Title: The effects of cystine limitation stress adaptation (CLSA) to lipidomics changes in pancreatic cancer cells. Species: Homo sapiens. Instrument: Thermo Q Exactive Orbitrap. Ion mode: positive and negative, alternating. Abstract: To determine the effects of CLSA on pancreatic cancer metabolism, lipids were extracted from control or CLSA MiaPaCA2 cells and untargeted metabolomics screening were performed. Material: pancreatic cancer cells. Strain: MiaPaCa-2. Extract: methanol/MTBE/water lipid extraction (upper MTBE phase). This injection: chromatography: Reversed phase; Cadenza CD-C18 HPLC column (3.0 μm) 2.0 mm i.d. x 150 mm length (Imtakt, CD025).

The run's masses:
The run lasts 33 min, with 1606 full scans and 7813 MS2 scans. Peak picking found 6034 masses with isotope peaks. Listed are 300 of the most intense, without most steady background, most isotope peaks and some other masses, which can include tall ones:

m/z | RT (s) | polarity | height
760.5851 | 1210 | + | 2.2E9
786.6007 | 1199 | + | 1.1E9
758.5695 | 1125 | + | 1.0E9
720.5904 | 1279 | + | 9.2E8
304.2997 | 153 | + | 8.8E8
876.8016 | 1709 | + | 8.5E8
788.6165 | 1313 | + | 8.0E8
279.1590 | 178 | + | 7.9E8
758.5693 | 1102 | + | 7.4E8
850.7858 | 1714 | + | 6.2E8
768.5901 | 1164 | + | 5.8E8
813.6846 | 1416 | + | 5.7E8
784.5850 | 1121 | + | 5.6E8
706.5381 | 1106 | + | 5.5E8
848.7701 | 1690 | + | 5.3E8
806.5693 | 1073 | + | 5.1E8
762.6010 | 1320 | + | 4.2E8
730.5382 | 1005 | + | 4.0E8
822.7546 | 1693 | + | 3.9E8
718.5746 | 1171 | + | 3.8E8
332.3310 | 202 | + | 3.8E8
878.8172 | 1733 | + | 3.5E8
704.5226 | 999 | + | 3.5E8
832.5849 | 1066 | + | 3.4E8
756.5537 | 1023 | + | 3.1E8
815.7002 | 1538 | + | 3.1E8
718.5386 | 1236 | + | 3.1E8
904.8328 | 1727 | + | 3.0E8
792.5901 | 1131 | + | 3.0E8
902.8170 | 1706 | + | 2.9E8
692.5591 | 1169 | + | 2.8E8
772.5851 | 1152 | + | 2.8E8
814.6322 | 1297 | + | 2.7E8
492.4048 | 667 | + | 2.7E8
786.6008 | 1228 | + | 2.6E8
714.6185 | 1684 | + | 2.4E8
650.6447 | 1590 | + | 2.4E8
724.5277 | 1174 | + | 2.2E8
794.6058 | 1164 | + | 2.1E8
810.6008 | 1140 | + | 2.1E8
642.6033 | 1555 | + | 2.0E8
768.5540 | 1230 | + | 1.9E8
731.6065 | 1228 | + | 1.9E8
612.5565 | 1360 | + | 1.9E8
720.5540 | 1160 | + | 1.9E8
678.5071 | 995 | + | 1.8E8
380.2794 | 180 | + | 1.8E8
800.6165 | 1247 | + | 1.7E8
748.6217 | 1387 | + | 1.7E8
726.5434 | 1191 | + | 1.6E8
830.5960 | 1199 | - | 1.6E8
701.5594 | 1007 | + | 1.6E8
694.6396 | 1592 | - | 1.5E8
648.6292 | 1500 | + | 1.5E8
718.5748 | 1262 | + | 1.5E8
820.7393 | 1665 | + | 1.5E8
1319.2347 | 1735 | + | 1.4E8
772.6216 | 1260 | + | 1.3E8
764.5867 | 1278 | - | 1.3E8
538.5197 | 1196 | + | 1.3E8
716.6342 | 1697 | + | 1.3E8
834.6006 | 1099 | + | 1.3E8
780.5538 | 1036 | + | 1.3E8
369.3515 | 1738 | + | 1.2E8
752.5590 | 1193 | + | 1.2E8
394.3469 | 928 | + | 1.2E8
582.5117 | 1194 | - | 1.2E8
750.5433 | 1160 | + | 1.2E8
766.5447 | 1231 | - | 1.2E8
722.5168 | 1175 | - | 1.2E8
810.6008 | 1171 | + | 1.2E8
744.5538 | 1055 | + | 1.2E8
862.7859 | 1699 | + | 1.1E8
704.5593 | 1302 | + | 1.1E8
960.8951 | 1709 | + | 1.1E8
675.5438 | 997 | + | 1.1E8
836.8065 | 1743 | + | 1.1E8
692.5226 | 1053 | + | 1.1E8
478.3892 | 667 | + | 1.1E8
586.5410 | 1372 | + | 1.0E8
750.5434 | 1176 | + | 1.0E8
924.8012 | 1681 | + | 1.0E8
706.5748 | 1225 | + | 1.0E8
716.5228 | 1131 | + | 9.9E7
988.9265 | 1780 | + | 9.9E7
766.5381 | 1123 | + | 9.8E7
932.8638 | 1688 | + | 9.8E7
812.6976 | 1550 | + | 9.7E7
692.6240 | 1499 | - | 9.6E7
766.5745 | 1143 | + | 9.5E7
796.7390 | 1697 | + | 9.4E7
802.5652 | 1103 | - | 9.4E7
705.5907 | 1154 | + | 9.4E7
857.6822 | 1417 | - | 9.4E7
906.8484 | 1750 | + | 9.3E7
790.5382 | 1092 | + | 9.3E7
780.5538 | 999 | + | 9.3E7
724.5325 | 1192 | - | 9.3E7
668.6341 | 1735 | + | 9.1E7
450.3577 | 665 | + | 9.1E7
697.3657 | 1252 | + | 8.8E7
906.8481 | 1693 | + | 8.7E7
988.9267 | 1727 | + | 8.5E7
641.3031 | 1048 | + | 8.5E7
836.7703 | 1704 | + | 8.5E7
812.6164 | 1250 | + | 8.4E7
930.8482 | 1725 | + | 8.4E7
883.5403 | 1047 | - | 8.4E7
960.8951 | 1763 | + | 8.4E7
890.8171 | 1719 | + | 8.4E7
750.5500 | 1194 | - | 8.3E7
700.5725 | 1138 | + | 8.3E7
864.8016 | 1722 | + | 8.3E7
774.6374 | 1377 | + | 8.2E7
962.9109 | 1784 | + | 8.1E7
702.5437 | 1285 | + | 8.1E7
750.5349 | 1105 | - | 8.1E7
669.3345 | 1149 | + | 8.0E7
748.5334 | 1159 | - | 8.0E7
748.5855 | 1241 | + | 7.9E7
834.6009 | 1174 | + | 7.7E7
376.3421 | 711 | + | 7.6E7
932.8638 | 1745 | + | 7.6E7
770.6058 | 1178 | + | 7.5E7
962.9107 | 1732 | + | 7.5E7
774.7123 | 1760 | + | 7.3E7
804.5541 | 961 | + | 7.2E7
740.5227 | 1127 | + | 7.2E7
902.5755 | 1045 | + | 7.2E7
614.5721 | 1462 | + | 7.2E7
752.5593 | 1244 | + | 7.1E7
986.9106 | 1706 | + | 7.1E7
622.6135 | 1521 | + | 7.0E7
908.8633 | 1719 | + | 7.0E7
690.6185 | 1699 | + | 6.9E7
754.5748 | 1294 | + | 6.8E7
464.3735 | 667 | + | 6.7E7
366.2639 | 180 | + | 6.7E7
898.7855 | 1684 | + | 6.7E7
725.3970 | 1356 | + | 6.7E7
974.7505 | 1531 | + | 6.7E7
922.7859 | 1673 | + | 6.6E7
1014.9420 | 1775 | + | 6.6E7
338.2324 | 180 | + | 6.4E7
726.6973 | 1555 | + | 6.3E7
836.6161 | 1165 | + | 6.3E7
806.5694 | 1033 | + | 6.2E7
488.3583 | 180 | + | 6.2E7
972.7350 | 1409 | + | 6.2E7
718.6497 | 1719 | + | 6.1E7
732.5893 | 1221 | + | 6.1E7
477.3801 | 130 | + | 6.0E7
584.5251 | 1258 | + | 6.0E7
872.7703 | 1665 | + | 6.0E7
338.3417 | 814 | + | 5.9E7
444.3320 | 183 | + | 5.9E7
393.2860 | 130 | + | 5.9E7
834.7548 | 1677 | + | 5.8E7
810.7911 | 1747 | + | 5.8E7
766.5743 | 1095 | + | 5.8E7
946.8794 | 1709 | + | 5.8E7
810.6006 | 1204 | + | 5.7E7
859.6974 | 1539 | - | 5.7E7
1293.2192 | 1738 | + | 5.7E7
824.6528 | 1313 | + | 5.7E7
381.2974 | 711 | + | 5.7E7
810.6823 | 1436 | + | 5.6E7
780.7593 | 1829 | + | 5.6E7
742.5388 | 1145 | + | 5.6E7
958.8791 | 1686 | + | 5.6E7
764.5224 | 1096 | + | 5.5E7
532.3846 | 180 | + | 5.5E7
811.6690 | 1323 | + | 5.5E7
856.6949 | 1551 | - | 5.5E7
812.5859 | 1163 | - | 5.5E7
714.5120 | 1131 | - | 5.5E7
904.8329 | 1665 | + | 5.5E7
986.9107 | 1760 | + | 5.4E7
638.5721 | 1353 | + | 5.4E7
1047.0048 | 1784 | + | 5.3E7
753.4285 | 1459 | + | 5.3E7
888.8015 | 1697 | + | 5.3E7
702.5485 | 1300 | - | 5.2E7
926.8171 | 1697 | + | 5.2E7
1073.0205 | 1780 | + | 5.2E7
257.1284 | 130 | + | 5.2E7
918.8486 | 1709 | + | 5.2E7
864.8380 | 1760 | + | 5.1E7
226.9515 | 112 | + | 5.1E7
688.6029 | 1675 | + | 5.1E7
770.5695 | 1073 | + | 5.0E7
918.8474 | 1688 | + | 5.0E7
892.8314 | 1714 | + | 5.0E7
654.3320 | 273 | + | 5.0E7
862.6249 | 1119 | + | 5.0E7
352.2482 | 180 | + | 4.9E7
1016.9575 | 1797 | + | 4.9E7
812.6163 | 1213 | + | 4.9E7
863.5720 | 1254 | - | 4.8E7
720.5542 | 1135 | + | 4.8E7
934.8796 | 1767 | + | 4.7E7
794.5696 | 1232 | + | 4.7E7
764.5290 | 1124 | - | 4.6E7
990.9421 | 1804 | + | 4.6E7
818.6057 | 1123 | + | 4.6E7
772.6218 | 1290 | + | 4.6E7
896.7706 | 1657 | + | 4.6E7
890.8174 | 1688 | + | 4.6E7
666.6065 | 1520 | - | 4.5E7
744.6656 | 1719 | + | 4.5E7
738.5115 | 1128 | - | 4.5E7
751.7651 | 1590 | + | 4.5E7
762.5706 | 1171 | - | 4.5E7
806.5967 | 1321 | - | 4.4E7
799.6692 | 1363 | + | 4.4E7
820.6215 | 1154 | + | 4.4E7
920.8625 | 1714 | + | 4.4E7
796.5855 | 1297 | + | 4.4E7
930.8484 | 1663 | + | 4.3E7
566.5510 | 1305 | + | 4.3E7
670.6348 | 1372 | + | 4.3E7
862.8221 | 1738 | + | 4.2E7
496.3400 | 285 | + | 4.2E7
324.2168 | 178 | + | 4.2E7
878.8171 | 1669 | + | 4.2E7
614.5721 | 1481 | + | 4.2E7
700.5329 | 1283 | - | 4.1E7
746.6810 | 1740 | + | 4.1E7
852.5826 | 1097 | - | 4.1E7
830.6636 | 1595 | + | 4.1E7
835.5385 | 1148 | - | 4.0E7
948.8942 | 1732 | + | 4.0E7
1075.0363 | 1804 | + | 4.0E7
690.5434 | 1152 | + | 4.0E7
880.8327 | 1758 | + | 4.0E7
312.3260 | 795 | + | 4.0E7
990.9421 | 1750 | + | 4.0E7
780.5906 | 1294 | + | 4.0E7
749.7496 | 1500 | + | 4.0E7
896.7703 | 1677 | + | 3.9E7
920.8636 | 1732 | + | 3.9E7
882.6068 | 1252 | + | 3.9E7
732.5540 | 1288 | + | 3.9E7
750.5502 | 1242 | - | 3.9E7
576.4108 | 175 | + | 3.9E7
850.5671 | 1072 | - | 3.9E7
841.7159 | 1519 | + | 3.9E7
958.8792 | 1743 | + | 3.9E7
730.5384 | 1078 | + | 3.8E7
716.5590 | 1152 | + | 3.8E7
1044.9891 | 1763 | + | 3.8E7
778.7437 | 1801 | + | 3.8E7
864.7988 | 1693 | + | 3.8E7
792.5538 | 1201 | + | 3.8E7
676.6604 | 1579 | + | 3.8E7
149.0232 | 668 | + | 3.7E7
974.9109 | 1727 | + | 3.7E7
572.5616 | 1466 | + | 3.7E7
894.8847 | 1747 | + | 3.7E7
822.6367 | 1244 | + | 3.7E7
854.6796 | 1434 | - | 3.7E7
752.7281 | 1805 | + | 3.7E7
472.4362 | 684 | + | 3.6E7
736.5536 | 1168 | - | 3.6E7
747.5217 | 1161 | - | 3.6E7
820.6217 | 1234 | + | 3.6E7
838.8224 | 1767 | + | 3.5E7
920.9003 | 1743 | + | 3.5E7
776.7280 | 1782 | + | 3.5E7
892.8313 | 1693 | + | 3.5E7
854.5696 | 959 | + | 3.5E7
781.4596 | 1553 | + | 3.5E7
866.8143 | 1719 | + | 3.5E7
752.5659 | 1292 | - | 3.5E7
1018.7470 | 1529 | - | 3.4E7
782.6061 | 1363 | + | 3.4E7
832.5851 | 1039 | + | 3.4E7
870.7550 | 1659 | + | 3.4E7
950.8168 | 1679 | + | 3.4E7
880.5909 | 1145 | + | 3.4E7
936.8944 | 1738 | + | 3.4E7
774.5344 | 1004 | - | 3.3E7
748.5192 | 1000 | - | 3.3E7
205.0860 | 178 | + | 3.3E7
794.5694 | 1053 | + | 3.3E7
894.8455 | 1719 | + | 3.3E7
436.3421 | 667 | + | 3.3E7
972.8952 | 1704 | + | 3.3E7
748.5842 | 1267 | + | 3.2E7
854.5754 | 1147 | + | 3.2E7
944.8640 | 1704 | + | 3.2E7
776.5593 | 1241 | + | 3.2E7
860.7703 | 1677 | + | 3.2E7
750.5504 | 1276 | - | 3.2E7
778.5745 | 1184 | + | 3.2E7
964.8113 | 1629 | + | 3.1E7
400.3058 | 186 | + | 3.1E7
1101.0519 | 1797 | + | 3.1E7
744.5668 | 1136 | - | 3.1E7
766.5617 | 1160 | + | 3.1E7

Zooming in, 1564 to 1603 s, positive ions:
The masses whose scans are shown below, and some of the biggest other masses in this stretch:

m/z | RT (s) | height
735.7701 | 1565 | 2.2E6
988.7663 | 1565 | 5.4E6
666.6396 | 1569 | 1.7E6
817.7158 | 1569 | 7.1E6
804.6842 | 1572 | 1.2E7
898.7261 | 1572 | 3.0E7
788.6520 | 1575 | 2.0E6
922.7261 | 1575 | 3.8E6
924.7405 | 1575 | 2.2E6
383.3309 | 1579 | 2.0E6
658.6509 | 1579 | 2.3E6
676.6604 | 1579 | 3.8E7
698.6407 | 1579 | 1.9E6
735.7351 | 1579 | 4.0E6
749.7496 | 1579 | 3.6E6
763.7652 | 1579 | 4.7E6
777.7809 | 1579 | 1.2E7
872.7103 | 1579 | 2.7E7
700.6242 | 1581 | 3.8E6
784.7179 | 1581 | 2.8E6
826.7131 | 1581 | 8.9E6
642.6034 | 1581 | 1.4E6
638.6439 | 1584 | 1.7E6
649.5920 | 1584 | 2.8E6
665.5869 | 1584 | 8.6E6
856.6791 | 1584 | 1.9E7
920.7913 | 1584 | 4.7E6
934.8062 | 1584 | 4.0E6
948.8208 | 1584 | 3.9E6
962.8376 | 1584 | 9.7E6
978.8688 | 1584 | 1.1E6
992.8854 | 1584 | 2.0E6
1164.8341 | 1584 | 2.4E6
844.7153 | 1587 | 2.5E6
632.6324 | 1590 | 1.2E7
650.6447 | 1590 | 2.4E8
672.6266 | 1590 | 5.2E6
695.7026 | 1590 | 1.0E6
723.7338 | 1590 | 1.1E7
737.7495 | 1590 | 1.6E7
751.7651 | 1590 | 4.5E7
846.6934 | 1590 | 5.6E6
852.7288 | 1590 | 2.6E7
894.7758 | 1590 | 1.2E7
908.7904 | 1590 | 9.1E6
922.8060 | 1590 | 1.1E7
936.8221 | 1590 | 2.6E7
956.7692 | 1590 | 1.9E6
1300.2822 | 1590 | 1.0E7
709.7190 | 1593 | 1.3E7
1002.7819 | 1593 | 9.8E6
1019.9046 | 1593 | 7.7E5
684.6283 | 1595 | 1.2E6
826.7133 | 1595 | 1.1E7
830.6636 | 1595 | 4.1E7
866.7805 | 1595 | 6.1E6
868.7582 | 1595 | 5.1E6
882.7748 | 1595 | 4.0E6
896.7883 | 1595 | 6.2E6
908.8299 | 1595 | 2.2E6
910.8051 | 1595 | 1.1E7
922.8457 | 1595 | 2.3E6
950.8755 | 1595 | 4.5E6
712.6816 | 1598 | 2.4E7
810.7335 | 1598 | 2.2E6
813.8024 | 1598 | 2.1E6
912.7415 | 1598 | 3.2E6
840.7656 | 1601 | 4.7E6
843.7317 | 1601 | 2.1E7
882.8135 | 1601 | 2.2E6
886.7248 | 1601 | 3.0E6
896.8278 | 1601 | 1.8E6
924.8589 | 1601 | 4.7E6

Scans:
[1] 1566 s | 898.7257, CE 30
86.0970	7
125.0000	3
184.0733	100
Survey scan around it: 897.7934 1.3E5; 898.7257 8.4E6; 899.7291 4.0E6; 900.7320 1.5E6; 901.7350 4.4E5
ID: Likely formula C52H100NO8P ([M+H]+, ion C52H101NO8P+). Likely class: Glycerophospholipids.
Peaks: 86.0970 C5H12N+ | 184.0733 C5H15NO4P+

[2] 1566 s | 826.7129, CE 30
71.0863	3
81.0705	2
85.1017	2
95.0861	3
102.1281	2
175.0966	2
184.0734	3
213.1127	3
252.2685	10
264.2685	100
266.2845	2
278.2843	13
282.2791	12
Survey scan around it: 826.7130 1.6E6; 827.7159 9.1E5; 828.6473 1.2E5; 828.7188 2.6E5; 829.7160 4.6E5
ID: Lipid: HexCer 18:1;O2/25:0 (C49H95NO8, [M+H]+).
Peaks: 252.2685 C17H34N+ | 264.2685 C18H34N+ | 278.2843 C19H36N+ | 282.2791 C18H36NO+

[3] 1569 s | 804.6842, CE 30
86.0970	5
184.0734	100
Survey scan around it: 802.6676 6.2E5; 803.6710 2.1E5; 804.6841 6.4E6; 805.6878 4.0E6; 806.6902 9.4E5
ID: Level 3: PC O-38:0 | C46H94NO7P | [M+H]+. Only the total of carbons and double bonds is known.
Peaks: 86.0970 C5H12N+ | 184.0734 C5H15NO4P+

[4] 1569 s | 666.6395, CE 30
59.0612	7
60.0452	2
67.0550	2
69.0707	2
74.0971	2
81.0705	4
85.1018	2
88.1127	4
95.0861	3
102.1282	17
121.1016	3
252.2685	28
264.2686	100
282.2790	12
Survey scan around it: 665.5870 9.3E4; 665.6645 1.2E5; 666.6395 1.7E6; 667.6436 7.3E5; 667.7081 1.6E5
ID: Composition C42H84NO4+; not identified further.
Peaks: 102.1282 C6H16N+ | 252.2685 C17H34N+ | 264.2686 C18H34N+ | 282.2790 C18H36NO+

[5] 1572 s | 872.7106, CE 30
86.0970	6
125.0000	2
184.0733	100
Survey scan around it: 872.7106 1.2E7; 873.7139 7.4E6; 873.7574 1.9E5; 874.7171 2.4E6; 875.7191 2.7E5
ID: Likely formula C50H98NO8P ([M+H]+, ion C50H99NO8P+). Likely class: Glycerophospholipids.
Peaks: 86.0970 C5H12N+ | 184.0733 C5H15NO4P+

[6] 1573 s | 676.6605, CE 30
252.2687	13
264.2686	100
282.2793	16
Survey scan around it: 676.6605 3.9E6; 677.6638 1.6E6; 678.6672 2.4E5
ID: Lipid: Cer 18:1;O2/26:1 (C44H85NO3, [M+H]+).
Peaks: 252.2687 C17H34N+ | 264.2686 C18H34N+ | 282.2793 C18H36NO+

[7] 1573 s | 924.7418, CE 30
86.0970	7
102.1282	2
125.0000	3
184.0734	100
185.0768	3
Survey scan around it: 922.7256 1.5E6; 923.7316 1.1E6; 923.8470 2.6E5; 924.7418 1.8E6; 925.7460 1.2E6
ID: PC 46:3, C54H102NO8P, [M+H]+; phosphatidylcholine by its class-specific fragments.
Peaks: 86.0970 C5H12N+ | 184.0734 C5H15NO4P+

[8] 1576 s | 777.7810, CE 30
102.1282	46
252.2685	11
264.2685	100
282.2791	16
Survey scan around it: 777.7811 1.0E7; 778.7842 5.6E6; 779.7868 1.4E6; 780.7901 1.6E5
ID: Tentative composition C50H101N2O3+.
Peaks: 102.1282 C6H16N+ | 252.2685 C17H34N+ | 264.2685 C18H34N+ | 282.2791 C18H36NO+

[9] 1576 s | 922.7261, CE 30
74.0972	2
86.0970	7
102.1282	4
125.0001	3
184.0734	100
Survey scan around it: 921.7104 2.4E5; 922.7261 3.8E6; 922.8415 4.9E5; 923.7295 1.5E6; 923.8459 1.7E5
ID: PC 46:4, C54H100NO8P, [M+H]+; phosphatidylcholine by its class-specific fragments.
Peaks: 86.0970 C5H12N+ | 184.0734 C5H15NO4P+

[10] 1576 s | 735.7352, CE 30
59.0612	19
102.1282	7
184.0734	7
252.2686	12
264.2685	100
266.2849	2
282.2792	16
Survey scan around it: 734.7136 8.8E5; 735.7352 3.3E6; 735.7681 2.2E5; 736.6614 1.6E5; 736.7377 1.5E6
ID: Ranked ion formulas (unconfirmed): C47H95N2O3+ 0.41. Small ions: 102.1282 C6H16N+.

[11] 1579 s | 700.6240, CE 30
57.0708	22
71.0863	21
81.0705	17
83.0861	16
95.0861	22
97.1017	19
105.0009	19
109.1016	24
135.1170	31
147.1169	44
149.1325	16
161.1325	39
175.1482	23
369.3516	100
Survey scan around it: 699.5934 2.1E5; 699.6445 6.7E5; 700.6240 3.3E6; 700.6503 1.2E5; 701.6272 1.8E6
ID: Likely formula C45H78O4 ([M+NH4]+, ion C45H82NO4+).
Peaks: 57.0708 C4H9+ | 71.0863 C5H11+ | 81.0705 C6H9+ | 83.0861 C6H11+ | 95.0861 C7H11+ | 97.1017 C7H13+ | 109.1016 C8H13+ | 135.1170 C10H15+ | 147.1169 C11H15+ | 149.1325 C11H17+ | 161.1325 C12H17+ | 175.1482 C13H19+ | 369.3516 C27H45+

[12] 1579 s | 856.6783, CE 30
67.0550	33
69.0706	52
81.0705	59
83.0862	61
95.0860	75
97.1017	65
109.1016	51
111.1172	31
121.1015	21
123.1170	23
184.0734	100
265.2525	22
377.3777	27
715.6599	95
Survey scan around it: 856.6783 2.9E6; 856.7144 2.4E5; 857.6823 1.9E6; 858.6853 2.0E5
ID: Composition C49H95NO8P+; not identified further.
Peaks: 67.0550 C5H7+ | 69.0706 C5H9+ | 81.0705 C6H9+ | 83.0862 C6H11+ | 95.0860 C7H11+ | 97.1017 C7H13+ | 109.1016 C8H13+ | 111.1172 C8H15+ | 121.1015 C9H13+ | 123.1170 C9H15+ | 184.0734 C5H15NO4P+ | 265.2525 C18H33O+ | 377.3777 C26H49O+ | 715.6599 C47H87O4+ (loss of C2H8NO4P)

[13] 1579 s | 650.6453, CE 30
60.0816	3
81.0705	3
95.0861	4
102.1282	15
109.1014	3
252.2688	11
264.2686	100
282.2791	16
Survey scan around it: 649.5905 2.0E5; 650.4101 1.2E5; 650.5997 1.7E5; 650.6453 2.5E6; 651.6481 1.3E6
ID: Level 3: Cer 18:1;O2/24:0 | C42H83NO3 | [M+H]+. Double-bond positions are not determined.
Peaks: 95.0861 C7H11+ | 102.1282 C6H16N+ | 252.2688 C17H34N+ | 264.2686 C18H34N+ | 282.2791 C18H36NO+

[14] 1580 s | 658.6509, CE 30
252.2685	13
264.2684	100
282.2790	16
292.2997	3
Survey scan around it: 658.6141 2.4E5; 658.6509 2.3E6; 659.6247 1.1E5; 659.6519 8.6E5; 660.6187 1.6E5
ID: Level 3: Cer 18:1;O2/26:1 | C44H85NO3 | [M+H-H2O]+.
Peaks: 252.2685 C17H34N+ | 264.2684 C18H34N+ | 282.2790 C18H36NO+

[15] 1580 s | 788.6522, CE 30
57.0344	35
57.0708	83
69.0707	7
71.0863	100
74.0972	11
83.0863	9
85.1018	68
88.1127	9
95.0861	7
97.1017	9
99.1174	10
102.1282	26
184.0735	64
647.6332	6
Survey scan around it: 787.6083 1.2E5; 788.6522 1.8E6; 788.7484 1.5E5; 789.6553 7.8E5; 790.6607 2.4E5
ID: Precursor ion composition C45H91NO7P+; no structure assigned.
Peaks: 57.0344 C3H5O+ | 57.0708 C4H9+ | 69.0707 C5H9+ | 71.0863 C5H11+ | 74.0972 C4H12N+ | 83.0863 C6H11+ | 85.1018 C6H13+ | 88.1127 C5H14N+ | 95.0861 C7H11+ | 97.1017 C7H13+ | 99.1174 C7H15+ | 102.1282 C6H16N+ | 184.0735 C5H15NO4P+ | 647.6332 C43H83O3+ (loss of C2H8NO4P)

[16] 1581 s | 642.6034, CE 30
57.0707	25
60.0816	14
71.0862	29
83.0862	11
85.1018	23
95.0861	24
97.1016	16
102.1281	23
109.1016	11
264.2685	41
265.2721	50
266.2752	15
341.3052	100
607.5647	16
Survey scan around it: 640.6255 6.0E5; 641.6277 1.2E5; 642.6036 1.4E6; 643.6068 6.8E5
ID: Composition C39H80NO5+; not identified further. Likely class: Glycerolipids.
Peaks: 57.0707 C4H9+ | 71.0862 C5H11+ | 83.0862 C6H11+ | 85.1018 C6H13+ | 95.0861 C7H11+ | 97.1016 C7H13+ | 109.1016 C8H13+ | 264.2685 C18H34N+ | 341.3052 C21H41O3+ | 607.5647 C39H75O4+ (loss of H2O + NH3)

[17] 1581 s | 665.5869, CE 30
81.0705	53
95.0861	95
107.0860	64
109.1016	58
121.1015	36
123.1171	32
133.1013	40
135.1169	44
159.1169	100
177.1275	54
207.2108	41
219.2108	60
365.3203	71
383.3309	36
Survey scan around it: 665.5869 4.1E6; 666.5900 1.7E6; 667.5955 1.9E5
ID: Likely formula C45H76O3 ([M+H]+, ion C45H77O3+).
Peaks: 81.0705 C6H9+ | 95.0861 C7H11+ | 107.0860 C8H11+ | 109.1016 C8H13+ | 121.1015 C9H13+ | 123.1171 C9H15+ | 133.1013 C10H13+ | 135.1169 C10H15+ | 159.1169 C12H15+ | 177.1275 C12H17O+ | 207.2108 C15H27+ | 219.2108 C16H27+ | 365.3203 C27H41+ | 383.3309 C27H43O+

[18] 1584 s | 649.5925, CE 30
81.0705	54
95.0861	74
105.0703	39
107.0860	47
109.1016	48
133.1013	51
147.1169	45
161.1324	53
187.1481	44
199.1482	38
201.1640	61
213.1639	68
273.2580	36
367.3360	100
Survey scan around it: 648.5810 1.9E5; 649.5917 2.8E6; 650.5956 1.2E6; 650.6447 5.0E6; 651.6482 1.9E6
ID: Tentative composition C45H77O2+.
Peaks: 81.0705 C6H9+ | 95.0861 C7H11+ | 105.0703 C8H9+ | 107.0860 C8H11+ | 109.1016 C8H13+ | 133.1013 C10H13+ | 147.1169 C11H15+ | 161.1324 C12H17+ | 187.1481 C14H19+ | 199.1482 C15H19+ | 201.1640 C15H21+ | 213.1639 C16H21+ | 273.2580 C20H33+ | 367.3360 C27H43+

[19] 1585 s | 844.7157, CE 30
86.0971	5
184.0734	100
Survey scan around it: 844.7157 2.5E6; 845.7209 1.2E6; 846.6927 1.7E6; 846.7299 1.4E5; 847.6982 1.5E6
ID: [M+H]+ of PC O-41:1, C49H98NO7P (rule-based lipid annotation). Sum composition; the individual chains are not resolved.
Peaks: 86.0971 C5H12N+ | 184.0734 C5H15NO4P+

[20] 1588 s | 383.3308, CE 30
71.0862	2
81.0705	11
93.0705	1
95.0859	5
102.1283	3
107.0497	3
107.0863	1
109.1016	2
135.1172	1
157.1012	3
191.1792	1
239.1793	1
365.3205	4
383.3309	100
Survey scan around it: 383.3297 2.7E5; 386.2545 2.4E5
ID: Composition C27H43O+; not identified further.
Peaks: 71.0862 C5H11+ | 81.0705 C6H9+ | 93.0705 C7H9+ | 95.0859 C7H11+ | 107.0497 C7H7O+ | 107.0863 C8H11+ | 109.1016 C8H13+ | 135.1172 C10H15+ | 157.1012 C12H13+ | 191.1792 C14H23+ (loss of C13H20O) | 239.1793 C18H23+ (loss of C9H20O) | 365.3205 C27H41+ (loss of H2O) | 383.3309 C27H43O+ (precursor)

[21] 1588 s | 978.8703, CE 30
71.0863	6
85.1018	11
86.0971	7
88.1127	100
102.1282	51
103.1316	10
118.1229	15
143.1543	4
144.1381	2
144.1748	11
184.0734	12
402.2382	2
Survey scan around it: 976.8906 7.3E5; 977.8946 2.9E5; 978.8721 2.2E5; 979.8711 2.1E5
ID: Small ions: 144.1748 C9H22N+, 118.1229 C6H16NO+, 102.1282 C6H16N+, 88.1127 C5H14N+, 86.0971 C5H12N+, 85.1018 C6H13+, 71.0863 C5H11+.

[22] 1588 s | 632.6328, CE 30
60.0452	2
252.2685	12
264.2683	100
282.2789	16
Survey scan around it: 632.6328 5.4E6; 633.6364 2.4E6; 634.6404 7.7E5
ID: Fragments are those of a ceramide. Mass fits Cer 18:1;O2/24:0, C42H83NO3, as [M+H-H2O]+.
Peaks: 252.2685 C17H34N+ | 264.2683 C18H34N+ | 282.2789 C18H36NO+

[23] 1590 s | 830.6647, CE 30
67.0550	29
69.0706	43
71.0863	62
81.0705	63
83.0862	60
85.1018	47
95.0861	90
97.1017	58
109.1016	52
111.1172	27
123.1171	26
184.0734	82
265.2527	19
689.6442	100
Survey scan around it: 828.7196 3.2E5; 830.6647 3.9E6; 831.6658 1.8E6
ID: Composition C47H93NO8P+; not identified further.
Peaks: 67.0550 C5H7+ | 69.0706 C5H9+ | 71.0863 C5H11+ | 81.0705 C6H9+ | 83.0862 C6H11+ | 85.1018 C6H13+ | 95.0861 C7H11+ | 97.1017 C7H13+ | 109.1016 C8H13+ | 111.1172 C8H15+ | 123.1171 C9H15+ | 184.0734 C5H15NO4P+ | 265.2527 C18H33O+ | 689.6442 C45H85O4+ (loss of C2H8NO4P)

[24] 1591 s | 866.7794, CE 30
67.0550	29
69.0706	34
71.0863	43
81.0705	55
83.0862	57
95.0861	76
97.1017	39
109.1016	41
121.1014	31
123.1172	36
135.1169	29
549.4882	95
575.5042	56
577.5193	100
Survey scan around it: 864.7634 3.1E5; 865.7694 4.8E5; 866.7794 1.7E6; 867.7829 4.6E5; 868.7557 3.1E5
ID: Composition C53H104NO7+; not identified further. Likely class: Glycerolipids.
Peaks: 67.0550 C5H7+ | 69.0706 C5H9+ | 71.0863 C5H11+ | 81.0705 C6H9+ | 83.0862 C6H11+ | 95.0861 C7H11+ | 97.1017 C7H13+ | 109.1016 C8H13+ | 121.1014 C9H13+ | 123.1172 C9H15+ | 135.1169 C10H15+ | 549.4882 C35H65O4+ | 577.5193 C37H69O4+

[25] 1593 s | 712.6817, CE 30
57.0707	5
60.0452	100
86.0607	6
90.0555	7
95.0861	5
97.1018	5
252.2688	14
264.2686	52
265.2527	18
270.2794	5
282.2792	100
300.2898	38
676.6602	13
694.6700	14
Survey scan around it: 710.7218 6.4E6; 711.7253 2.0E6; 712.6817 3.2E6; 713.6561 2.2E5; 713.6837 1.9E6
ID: Likely formula C44H89NO5 ([M+H]+, ion C44H90NO5+).
Peaks: 57.0707 C4H9+ | 60.0452 C2H6NO+ | 86.0607 C4H8NO+ | 90.0555 C3H8NO2+ | 95.0861 C7H11+ | 97.1018 C7H13+ | 252.2688 C17H34N+ | 264.2686 C18H34N+ | 265.2527 C18H33O+ | 270.2794 C17H36NO+ | 282.2792 C18H36NO+ | 300.2898 C18H38NO2+ | 676.6602 C44H86NO3+ (loss of 2 H2O) | 694.6700 C44H88NO4+ (loss of H2O)

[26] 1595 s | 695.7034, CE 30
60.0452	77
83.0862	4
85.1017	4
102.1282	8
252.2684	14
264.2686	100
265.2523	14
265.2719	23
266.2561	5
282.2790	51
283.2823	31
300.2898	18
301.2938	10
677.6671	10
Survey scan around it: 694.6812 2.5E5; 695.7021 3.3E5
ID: Likely formula C44H87NO3 ([M+NH4]+, ion C44H91N2O3+).
Peaks: 60.0452 C2H6NO+ | 102.1282 C6H16N+ | 252.2684 C17H34N+ | 264.2686 C18H34N+ | 265.2523 C18H33O+ | 282.2790 C18H36NO+ | 300.2898 C18H38NO2+

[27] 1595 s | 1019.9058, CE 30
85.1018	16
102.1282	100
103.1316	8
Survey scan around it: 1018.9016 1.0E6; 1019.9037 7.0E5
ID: Small ions: 102.1282 C6H16N+, 85.1018 C6H13+.

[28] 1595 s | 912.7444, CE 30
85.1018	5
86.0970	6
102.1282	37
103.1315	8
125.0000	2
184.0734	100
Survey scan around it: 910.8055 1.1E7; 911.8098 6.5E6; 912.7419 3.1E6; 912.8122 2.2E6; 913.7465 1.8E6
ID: Formula only (level 4): ion C53H103NO8P+; adduct uncertain.
Peaks: 85.1018 C6H13+ | 86.0970 C5H12N+ | 102.1282 C6H16N+ | 184.0734 C5H15NO4P+

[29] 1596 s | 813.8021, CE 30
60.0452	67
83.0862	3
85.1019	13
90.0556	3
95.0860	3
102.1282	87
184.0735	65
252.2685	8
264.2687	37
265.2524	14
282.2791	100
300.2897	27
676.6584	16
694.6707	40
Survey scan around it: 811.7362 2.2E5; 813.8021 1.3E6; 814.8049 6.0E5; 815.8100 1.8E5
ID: Small ions: 102.1282 C6H16N+, 85.1019 C6H13+.

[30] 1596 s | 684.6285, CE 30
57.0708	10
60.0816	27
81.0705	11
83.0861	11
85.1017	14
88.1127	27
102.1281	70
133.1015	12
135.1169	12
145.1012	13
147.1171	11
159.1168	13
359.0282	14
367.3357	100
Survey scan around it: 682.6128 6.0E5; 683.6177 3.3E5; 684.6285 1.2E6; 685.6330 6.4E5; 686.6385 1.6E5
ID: Tentative composition C45H82NO3+.
Peaks: 57.0708 C4H9+ | 81.0705 C6H9+ | 83.0861 C6H11+ | 85.1017 C6H13+ | 133.1015 C10H13+ | 135.1169 C10H15+ | 145.1012 C11H13+ | 147.1171 C11H15+ | 159.1168 C12H15+ | 367.3357 C27H43+

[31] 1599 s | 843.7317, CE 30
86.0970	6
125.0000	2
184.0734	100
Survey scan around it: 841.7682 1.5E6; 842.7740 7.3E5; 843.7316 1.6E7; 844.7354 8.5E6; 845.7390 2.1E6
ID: sphingomyelin; SM 44:1;O2; C49H99N2O6P; [M+H]+. Only the total of carbons and double bonds is known.
Peaks: 86.0970 C5H12N+ | 184.0734 C5H15NO4P+

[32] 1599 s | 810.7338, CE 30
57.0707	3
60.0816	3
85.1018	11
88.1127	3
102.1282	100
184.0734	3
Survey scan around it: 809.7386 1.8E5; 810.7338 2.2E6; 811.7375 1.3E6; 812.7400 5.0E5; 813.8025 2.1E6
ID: Small ions: 102.1282 C6H16N+, 85.1018 C6H13+.

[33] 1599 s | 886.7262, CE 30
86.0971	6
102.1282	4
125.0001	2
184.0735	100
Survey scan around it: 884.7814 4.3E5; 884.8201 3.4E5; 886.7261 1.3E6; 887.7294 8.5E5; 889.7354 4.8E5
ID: PC 43:1, C51H100NO8P, [M+H]+; phosphatidylcholine by its class-specific fragments.
Peaks: 86.0971 C5H12N+ | 102.1282 C6H16N+ | 184.0735 C5H15NO4P+

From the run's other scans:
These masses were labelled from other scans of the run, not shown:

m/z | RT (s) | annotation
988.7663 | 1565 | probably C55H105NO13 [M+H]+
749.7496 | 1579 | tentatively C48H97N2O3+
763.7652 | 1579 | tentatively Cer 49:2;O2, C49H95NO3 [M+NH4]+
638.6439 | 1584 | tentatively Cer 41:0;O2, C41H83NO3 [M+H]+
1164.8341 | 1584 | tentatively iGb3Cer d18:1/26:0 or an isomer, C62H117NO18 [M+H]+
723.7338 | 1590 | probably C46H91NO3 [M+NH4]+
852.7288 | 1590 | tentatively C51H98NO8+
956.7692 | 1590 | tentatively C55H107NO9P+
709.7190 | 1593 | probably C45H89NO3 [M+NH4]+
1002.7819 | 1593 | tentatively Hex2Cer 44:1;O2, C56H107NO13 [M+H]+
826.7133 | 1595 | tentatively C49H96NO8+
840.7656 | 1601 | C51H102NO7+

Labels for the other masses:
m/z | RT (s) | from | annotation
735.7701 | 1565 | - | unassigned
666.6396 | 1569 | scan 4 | C42H84NO4+
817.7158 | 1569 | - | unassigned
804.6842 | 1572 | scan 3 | PC O-38:0, C46H94NO7P [M+H]+
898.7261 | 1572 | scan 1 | probably C52H100NO8P [M+H]+
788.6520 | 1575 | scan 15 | C45H91NO7P+
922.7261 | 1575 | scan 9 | PC 46:4, C54H100NO8P [M+H]+
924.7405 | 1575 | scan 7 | PC 46:3, C54H102NO8P [M+H]+
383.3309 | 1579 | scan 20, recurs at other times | C27H43O+ (perhaps background, or a peak's tail)
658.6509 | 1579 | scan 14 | Cer 18:1;O2/26:1, C44H85NO3 [M+H-H2O]+
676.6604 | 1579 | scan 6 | Cer 18:1;O2/26:1, C44H85NO3 [M+H]+
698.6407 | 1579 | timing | probably [M+Na]+ of the molecule that gives 676.6604 (Cer 18:1;O2/26:1)
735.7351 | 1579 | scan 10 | unassigned
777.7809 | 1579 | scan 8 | tentatively C50H101N2O3+
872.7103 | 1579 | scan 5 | probably C50H98NO8P [M+H]+
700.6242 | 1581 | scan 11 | probably C45H78O4 [M+NH4]+
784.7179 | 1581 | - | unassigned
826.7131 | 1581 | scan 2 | HexCer 18:1;O2/25:0, C49H95NO8 [M+H]+
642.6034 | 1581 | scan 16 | C39H80NO5+
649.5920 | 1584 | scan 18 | tentatively C45H77O2+
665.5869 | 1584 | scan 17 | probably C45H76O3 [M+H]+
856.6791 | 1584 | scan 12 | C49H95NO8P+
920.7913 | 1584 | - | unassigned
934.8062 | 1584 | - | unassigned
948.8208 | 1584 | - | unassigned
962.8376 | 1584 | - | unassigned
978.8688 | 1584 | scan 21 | unassigned
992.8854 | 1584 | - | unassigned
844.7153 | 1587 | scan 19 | PC O-41:1, C49H98NO7P [M+H]+
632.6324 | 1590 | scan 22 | Cer 18:1;O2/24:0, C42H83NO3 [M+H-H2O]+
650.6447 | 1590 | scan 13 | Cer 18:1;O2/24:0, C42H83NO3 [M+H]+
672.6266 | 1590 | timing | probably [M+Na]+ of the molecule that gives 650.6447 (Cer 18:1;O2/24:0)
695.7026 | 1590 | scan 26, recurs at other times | probably C44H87NO3 [M+NH4]+ (perhaps background, or a peak's tail)
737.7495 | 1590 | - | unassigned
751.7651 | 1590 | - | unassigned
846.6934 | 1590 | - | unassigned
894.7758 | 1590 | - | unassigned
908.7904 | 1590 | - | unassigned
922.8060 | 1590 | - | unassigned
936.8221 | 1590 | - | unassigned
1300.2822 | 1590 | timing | probably [2M+H]+ of the molecule that gives 650.6447 (Cer 18:1;O2/24:0)
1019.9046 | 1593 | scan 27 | unassigned
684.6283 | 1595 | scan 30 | tentatively C45H82NO3+
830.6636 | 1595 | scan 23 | C47H93NO8P+
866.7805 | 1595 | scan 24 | C53H104NO7+
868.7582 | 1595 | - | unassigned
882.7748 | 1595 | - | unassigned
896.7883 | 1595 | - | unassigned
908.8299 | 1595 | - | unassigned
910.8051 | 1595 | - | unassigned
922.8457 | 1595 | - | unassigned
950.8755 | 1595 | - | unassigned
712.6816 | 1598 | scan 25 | probably C44H89NO5 [M+H]+
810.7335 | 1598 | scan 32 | unassigned
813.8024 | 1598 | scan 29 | unassigned
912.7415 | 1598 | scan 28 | C53H103NO8P+
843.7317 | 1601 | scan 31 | SM 44:1;O2, C49H99N2O6P [M+H]+
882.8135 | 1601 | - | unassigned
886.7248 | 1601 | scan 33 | PC 43:1, C51H100NO8P [M+H]+
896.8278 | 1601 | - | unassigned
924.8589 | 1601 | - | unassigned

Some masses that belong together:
- At 1579 s, 2 masses probably come from one molecule, Cer 18:1;O2/26:1 (C44H85NO3): 676.6604 [M+H]+ and 698.6407 [M+Na]+.
- At 1590 s, 3 masses probably come from one molecule, Cer 18:1;O2/24:0 (C42H83NO3): 650.6447 [M+H]+, 672.6266 [M+Na]+ and 1300.2822 [2M+H]+.